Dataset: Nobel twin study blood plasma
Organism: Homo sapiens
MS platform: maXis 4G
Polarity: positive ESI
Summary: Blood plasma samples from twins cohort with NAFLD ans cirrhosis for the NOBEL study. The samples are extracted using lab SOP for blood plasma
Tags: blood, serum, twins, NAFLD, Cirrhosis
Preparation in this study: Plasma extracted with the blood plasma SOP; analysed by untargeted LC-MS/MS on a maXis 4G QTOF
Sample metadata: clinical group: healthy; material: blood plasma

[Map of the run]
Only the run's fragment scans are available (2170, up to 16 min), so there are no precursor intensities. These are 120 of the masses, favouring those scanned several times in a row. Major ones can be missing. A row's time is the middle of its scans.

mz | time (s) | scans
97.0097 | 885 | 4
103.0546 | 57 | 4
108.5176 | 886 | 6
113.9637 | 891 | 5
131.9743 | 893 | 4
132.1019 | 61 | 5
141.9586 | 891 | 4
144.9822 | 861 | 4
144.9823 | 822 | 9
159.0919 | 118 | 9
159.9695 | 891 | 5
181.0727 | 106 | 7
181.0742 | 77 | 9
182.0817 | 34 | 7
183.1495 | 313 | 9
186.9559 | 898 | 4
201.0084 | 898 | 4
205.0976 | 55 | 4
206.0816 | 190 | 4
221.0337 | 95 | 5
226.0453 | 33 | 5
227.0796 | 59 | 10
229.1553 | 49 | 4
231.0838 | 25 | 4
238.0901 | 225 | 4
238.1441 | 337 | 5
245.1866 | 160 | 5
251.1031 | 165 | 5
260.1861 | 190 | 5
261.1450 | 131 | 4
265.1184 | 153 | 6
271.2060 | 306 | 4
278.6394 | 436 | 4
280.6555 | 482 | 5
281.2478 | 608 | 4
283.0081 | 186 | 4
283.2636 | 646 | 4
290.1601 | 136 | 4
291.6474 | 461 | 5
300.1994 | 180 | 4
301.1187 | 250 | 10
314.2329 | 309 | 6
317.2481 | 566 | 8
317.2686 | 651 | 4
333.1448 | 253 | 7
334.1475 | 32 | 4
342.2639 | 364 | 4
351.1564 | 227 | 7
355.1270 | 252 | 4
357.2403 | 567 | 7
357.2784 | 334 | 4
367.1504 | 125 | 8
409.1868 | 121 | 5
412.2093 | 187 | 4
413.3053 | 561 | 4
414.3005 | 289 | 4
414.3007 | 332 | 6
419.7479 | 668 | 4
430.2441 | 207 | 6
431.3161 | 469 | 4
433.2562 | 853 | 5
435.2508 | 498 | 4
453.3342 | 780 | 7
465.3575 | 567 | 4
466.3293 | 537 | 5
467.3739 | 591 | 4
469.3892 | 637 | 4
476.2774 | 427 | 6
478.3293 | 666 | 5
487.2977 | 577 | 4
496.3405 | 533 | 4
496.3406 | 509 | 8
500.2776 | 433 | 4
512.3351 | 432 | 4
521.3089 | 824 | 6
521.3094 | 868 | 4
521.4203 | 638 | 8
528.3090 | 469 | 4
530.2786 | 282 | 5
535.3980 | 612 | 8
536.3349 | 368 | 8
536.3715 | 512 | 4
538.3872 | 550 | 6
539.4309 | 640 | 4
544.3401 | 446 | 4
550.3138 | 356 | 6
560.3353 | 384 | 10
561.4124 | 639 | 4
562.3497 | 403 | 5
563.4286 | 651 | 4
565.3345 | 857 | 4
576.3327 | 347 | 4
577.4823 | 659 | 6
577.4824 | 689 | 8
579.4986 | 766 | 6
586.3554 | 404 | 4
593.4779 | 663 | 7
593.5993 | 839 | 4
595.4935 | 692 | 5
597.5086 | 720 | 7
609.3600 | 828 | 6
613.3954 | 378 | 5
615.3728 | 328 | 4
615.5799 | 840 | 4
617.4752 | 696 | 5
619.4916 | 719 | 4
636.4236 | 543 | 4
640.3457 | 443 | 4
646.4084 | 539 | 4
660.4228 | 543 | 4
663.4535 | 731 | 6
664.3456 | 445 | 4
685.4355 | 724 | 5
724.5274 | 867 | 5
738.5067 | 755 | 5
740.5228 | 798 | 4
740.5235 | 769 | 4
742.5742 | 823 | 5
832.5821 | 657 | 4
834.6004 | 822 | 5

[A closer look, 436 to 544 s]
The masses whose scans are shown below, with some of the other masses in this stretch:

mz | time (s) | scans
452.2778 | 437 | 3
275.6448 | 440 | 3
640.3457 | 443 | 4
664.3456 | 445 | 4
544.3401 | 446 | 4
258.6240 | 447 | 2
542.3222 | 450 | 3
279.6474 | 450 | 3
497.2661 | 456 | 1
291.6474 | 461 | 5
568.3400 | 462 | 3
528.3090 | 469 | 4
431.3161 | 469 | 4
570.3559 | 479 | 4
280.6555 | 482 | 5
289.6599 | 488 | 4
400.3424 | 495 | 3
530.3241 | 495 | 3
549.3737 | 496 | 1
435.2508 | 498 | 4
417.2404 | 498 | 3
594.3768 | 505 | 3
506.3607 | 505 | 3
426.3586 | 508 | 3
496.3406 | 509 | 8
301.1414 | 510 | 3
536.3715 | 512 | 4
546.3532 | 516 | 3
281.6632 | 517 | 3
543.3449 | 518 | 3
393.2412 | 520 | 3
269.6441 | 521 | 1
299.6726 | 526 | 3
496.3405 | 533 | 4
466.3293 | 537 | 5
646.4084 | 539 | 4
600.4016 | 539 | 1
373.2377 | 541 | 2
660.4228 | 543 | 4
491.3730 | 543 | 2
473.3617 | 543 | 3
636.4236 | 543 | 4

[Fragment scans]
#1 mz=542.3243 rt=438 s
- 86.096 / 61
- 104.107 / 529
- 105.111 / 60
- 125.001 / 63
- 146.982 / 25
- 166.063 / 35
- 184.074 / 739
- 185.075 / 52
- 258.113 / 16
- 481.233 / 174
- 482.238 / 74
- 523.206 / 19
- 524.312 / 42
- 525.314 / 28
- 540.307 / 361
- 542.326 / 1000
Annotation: Tentatively the lipid LPC 20:5 (C28H48NO7P, [M+H]+). This scan alone may not settle the call.
Peaks: m/z 86.096 C5H12N+; m/z 104.107 C5H14NO+; m/z 166.063 C5H13NO3P+; m/z 184.074 C5H15NO4P+; m/z 524.312 C28H47NO6P+ (H2O lost); m/z 542.326 C28H49NO7P+ precursor

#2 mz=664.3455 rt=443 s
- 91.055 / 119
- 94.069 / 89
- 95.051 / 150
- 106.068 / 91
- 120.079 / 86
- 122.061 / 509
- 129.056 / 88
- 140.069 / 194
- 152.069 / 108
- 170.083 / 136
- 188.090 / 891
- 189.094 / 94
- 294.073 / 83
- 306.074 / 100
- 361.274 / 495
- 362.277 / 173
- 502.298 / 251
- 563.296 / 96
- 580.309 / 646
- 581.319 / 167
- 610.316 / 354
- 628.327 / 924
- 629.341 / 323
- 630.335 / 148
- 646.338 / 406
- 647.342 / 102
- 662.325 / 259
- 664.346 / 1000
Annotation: Best ion formula, uncertain: C31H55NO12P+.

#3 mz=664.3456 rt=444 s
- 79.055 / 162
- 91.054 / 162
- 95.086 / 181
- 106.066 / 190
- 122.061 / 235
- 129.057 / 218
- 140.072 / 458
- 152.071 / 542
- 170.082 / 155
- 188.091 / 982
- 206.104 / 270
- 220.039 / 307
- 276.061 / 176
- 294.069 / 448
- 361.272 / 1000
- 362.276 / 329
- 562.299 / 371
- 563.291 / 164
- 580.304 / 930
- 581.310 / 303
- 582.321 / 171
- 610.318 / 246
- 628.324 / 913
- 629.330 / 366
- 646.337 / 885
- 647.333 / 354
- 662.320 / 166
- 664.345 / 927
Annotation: C31H55NO12P+; most likely C31H54NO12P as [M+H]+. No structure assigned.
Peaks: m/z 79.055 C6H7+; m/z 91.054 C7H7+; m/z 95.086 C7H11+; m/z 106.066 C7H8N+; m/z 122.061 C7H8NO+; m/z 129.057 C9H7N+•; m/z 152.071 C8H10NO2+; m/z 188.091 C8H14NO4+; m/z 580.304 C30H47NO8P+; m/z 582.321 C30H49NO8P+; m/z 628.324 C31H51NO10P+ (2 H2O lost); m/z 629.330 C31H52NO10P+•; m/z 646.337 C31H53NO11P+ (H2O lost); m/z 664.345 C31H55NO12P+ precursor
Candidates for C31H54NO12P [M+H]+, with the chance of each: CCCCCC=CCC=CCC=CCC=CCCCC(=O)OC(CO)COP(=O)(O)OCCNCC1(O)OCC(O)C(O)C1O (in silico) 0.08; CCCCCC=CCC=CCC=CCC=CCCCC(=O)OCC(O)COP(=O)(O)OCCNCC1(O)OCC(O)C(O)C1O (in silico) 0.06; something else 0.86

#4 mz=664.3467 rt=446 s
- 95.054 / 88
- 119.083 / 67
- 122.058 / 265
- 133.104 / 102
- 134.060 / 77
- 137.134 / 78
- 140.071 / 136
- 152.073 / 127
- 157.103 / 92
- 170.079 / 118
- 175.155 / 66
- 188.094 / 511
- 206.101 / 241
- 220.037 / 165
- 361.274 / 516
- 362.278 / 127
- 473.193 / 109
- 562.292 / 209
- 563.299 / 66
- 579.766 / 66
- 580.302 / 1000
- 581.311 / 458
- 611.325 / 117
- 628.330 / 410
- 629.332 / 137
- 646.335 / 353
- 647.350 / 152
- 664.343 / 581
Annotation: C31H55NO12P+; most likely C31H54NO12P as [M+H]+. No structure assigned.
Peaks: m/z 134.060 C8H8NO+; m/z 140.071 C7H10NO2+; m/z 220.037 C7H11NO5P+; m/z 361.274 C23H37O3+; m/z 473.193 C22H34O9P+; m/z 562.292 C30H45NO7P+; m/z 563.299 C27H48O10P+; m/z 580.302 C30H47NO8P+; m/z 646.335 C31H53NO11P+ (H2O lost); m/z 664.343 C31H55NO12P+ precursor
Candidates for C31H54NO12P [M+H]+, with the chance of each: CCCCCC=CCC=CCC=CCC=CCCCC(=O)OC(CO)COP(=O)(O)OCCNCC1(O)OCC(O)C(O)C1O (in silico) 0.08; CCCCCC=CCC=CCC=CCC=CCCCC(=O)OCC(O)COP(=O)(O)OCCNCC1(O)OCC(O)C(O)C1O (in silico) 0.06; something else 0.86

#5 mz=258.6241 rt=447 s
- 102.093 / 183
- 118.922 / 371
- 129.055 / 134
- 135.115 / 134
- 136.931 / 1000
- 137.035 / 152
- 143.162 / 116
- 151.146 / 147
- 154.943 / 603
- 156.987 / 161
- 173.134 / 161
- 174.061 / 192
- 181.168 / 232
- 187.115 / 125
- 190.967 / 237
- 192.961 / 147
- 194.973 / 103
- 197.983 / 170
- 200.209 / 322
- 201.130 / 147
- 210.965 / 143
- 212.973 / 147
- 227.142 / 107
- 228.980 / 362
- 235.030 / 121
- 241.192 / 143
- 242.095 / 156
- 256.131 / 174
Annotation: Reads as inorganic or metal-containing ion. This scan alone may not settle the call.

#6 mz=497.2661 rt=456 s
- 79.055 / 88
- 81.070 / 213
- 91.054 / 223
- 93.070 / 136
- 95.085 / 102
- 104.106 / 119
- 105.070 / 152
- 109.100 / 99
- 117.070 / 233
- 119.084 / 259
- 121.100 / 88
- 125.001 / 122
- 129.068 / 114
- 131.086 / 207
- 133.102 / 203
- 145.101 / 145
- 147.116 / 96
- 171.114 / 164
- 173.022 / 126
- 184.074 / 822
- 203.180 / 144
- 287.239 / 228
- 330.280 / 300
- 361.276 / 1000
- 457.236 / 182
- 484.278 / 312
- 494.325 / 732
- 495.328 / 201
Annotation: By mass alone: 147.116 C11H15+, 145.101 C11H13+, 133.102 C10H13+, 131.086 C10H11+, 117.070 C9H9+, 105.070 C8H9+, 104.106 C5H14NO+, 95.085 C7H11+, 93.070 C7H9+, 91.054 C7H7+, 81.070 C6H9+. Often a marker: 91.054 (benzyl or tropylium); isomers are possible. No formula scored well. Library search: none.

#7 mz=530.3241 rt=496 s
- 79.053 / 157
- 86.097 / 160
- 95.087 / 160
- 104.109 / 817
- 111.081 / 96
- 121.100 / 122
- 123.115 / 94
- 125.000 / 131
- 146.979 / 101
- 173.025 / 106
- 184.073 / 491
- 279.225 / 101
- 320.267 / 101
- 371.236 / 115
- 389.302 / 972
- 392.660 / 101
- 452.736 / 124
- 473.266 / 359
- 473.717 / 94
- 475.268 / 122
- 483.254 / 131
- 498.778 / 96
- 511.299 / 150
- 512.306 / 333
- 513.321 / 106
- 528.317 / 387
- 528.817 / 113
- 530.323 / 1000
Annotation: Best ion formula, uncertain: C27H49NO7P+.

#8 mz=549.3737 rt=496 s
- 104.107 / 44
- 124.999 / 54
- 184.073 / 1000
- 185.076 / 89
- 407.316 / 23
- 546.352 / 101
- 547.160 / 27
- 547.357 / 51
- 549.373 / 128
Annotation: Tentatively the lipid LPC 20:2 (C28H54NO7P, [M+H]+). The selected precursor is its M+1 isotope peak.

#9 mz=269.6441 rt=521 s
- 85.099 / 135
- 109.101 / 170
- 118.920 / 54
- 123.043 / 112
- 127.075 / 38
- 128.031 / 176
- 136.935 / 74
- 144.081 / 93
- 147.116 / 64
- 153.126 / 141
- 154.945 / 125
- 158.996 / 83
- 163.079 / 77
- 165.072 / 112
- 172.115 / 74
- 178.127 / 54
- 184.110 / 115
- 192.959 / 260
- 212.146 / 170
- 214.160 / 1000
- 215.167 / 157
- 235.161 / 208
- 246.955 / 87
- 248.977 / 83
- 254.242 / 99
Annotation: No formula scored well. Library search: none.

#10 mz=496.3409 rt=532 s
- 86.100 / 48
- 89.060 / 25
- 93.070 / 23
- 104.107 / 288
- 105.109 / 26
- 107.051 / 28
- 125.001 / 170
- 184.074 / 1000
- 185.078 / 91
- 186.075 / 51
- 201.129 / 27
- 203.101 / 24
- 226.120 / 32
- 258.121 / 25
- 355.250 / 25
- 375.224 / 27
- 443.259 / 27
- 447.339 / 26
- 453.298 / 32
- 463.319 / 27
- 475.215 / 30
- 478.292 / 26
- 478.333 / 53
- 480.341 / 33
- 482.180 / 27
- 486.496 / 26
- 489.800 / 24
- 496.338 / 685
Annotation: LPC 16:0, C24H50NO7P, [M+H]+; lysophosphatidylcholine by its class-specific fragments.
Peaks: m/z 104.107 C5H14NO+; m/z 184.074 C5H15NO4P+; m/z 496.338 C24H51NO7P+ precursor

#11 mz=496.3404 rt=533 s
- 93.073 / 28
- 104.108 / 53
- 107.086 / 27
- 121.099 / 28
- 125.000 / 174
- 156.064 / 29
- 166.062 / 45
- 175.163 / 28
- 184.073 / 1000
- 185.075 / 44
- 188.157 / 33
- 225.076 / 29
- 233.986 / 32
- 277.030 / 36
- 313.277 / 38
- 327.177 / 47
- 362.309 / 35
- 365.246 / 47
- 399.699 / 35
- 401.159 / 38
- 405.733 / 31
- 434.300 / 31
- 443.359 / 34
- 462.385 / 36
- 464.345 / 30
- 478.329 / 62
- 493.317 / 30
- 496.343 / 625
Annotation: Level 3: LPC 16:0 | C24H50NO7P | [M+H]+.
Peaks: m/z 125.000 C2H6O4P+; m/z 166.062 C5H13NO3P+; m/z 184.073 C5H15NO4P+; m/z 365.246 C18H38O5P+; m/z 478.329 C24H49NO6P+ (H2O lost); m/z 496.343 C24H51NO7P+ precursor

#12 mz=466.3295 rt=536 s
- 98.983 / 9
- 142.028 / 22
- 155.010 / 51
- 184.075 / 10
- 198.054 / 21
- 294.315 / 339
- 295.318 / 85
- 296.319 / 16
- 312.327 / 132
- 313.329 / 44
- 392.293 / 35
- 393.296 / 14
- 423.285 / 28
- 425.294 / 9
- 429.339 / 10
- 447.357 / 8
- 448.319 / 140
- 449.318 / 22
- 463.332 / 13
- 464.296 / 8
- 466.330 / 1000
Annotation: C23H49NO6P+; most likely C23H48NO6P as [M+H]+. No structure assigned. Likely class: Glycerophospholipids.
Peaks: m/z 155.010 C3H8O5P+; m/z 294.315 C20H40N+; m/z 312.327 C20H42NO+; m/z 392.293 C20H43NO4P+ (C3H6O2 lost); m/z 448.319 C23H47NO5P+ (H2O lost); m/z 466.330 C23H49NO6P+ precursor
Candidates for C23H48NO6P [M+H]+, with the chance of each: CCCCCCCCC=CCCCCCCCCNCCOP(=O)(O)OCC(O)CO (in silico) 0.09; something else 0.91

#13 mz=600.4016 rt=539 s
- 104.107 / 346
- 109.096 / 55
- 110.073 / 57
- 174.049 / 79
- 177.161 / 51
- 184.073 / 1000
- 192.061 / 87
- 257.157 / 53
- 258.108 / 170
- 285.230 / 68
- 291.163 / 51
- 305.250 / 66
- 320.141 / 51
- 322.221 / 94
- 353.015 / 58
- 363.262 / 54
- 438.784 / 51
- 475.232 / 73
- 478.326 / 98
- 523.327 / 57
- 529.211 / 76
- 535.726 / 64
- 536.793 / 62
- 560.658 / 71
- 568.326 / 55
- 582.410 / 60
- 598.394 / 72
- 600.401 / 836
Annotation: Fragments are those of a lysophosphatidylcholine. Mass fits LPC 24:4, C32H58NO7P, as [M+H]+.
Peaks: m/z 104.107 C5H14NO+; m/z 184.073 C5H15NO4P+; m/z 320.141 C17H23NO3P+

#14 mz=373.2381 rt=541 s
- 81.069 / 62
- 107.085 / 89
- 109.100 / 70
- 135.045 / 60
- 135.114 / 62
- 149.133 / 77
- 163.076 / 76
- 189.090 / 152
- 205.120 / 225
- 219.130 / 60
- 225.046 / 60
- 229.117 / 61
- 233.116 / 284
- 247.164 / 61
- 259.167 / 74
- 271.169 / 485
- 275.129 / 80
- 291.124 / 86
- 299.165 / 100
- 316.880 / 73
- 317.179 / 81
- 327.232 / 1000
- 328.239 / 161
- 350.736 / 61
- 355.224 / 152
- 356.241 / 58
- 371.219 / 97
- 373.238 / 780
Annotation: Composition C23H33O4+; not identified further.
Peaks: m/z 81.069 C6H9+; m/z 107.085 C8H11+; m/z 109.100 C8H13+; m/z 163.076 C10H11O2+; m/z 233.116 C14H17O3+; m/z 271.169 C18H23O2+; m/z 299.165 C19H23O3+ (C4H10O lost); m/z 327.232 C22H31O2+ (CH2O2 lost); m/z 328.239 C22H32O2+•; m/z 373.238 C23H33O4+ precursor

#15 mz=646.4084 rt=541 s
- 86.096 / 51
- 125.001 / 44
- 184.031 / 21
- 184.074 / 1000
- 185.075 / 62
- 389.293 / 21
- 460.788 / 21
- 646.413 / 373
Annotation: Best ion formula, uncertain: C33H61NO9P+.
Peaks: m/z 86.096 C5H12N+; m/z 125.001 C2H6O4P+; m/z 184.074 C5H15NO4P+; m/z 646.413 C33H61NO9P+ precursor

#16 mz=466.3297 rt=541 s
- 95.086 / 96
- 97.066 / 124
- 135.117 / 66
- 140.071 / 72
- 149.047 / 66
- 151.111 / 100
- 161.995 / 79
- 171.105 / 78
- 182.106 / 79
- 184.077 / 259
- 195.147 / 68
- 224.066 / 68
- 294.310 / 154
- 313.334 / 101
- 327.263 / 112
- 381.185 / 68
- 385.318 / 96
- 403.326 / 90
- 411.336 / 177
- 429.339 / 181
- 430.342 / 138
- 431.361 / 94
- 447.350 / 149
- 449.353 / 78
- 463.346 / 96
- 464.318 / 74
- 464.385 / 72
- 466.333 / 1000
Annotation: By mass alone: 140.071 C7H10NO2+, 135.117 C10H15+, 95.086 C7H11+. No formula scored well. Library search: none.

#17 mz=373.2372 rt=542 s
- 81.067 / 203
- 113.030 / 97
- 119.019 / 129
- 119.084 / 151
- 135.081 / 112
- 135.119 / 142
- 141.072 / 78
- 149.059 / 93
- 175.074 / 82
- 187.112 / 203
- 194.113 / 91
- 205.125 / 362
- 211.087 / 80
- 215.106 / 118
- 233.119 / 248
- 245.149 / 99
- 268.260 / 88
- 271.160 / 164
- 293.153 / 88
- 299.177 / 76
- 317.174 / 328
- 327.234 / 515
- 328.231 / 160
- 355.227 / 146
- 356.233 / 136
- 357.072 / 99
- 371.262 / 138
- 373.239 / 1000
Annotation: Best ion formula, uncertain: C23H33O4+.

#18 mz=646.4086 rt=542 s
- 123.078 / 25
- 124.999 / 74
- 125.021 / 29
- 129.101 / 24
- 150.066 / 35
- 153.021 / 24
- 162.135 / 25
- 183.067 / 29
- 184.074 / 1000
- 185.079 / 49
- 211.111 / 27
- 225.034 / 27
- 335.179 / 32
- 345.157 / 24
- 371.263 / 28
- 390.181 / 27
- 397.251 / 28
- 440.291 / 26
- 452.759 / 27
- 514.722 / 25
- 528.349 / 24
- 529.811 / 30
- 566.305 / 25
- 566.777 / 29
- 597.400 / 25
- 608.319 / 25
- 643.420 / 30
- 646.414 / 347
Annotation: Tentatively the lipid PS 27:1 (C33H62NO10P, [M+H-H2O]+).
Peaks: m/z 184.074 C5H15NO4P+; m/z 646.414 C33H61NO9P+ precursor

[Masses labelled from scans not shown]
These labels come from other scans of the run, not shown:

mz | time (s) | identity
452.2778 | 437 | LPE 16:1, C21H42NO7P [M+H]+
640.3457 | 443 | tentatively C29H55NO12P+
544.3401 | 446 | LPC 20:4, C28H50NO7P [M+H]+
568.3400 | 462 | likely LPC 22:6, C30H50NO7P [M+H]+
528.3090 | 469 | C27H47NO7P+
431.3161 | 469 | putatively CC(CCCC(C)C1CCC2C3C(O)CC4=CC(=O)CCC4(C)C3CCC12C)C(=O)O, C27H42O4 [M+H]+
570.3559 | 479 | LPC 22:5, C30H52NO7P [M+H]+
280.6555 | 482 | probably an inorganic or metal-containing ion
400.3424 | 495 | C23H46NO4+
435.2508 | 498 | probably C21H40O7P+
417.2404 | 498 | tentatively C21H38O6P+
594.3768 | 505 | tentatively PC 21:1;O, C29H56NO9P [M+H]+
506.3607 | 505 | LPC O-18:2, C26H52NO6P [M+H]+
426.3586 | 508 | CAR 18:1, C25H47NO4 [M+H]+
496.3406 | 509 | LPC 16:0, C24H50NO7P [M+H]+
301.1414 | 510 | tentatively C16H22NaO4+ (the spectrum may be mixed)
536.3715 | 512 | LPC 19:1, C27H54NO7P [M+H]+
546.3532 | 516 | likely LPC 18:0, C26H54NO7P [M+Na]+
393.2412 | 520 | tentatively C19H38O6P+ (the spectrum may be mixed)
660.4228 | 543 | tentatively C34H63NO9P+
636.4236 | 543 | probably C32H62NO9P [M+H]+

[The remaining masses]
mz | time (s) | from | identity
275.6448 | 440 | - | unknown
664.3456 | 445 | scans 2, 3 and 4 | probably C31H54NO12P [M+H]+
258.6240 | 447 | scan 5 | probably an inorganic or metal-containing ion
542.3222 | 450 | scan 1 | tentatively LPC 20:5, C28H48NO7P [M+H]+
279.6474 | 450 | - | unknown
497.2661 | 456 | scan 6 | unknown
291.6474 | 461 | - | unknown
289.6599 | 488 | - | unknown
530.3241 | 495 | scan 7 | tentatively C27H49NO7P+
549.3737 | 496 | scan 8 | perhaps an isotope peak of C28H55NO7P+
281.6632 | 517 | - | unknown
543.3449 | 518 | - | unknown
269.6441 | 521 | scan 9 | unknown
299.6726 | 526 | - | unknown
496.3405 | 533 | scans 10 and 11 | LPC 16:0, C24H50NO7P [M+H]+
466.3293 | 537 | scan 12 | probably C23H48NO6P [M+H]+
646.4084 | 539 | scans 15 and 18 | tentatively PS 27:1, C33H62NO10P [M+H-H2O]+
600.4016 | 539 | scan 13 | LPC 24:4, C32H58NO7P [M+H]+
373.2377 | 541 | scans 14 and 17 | C23H33O4+
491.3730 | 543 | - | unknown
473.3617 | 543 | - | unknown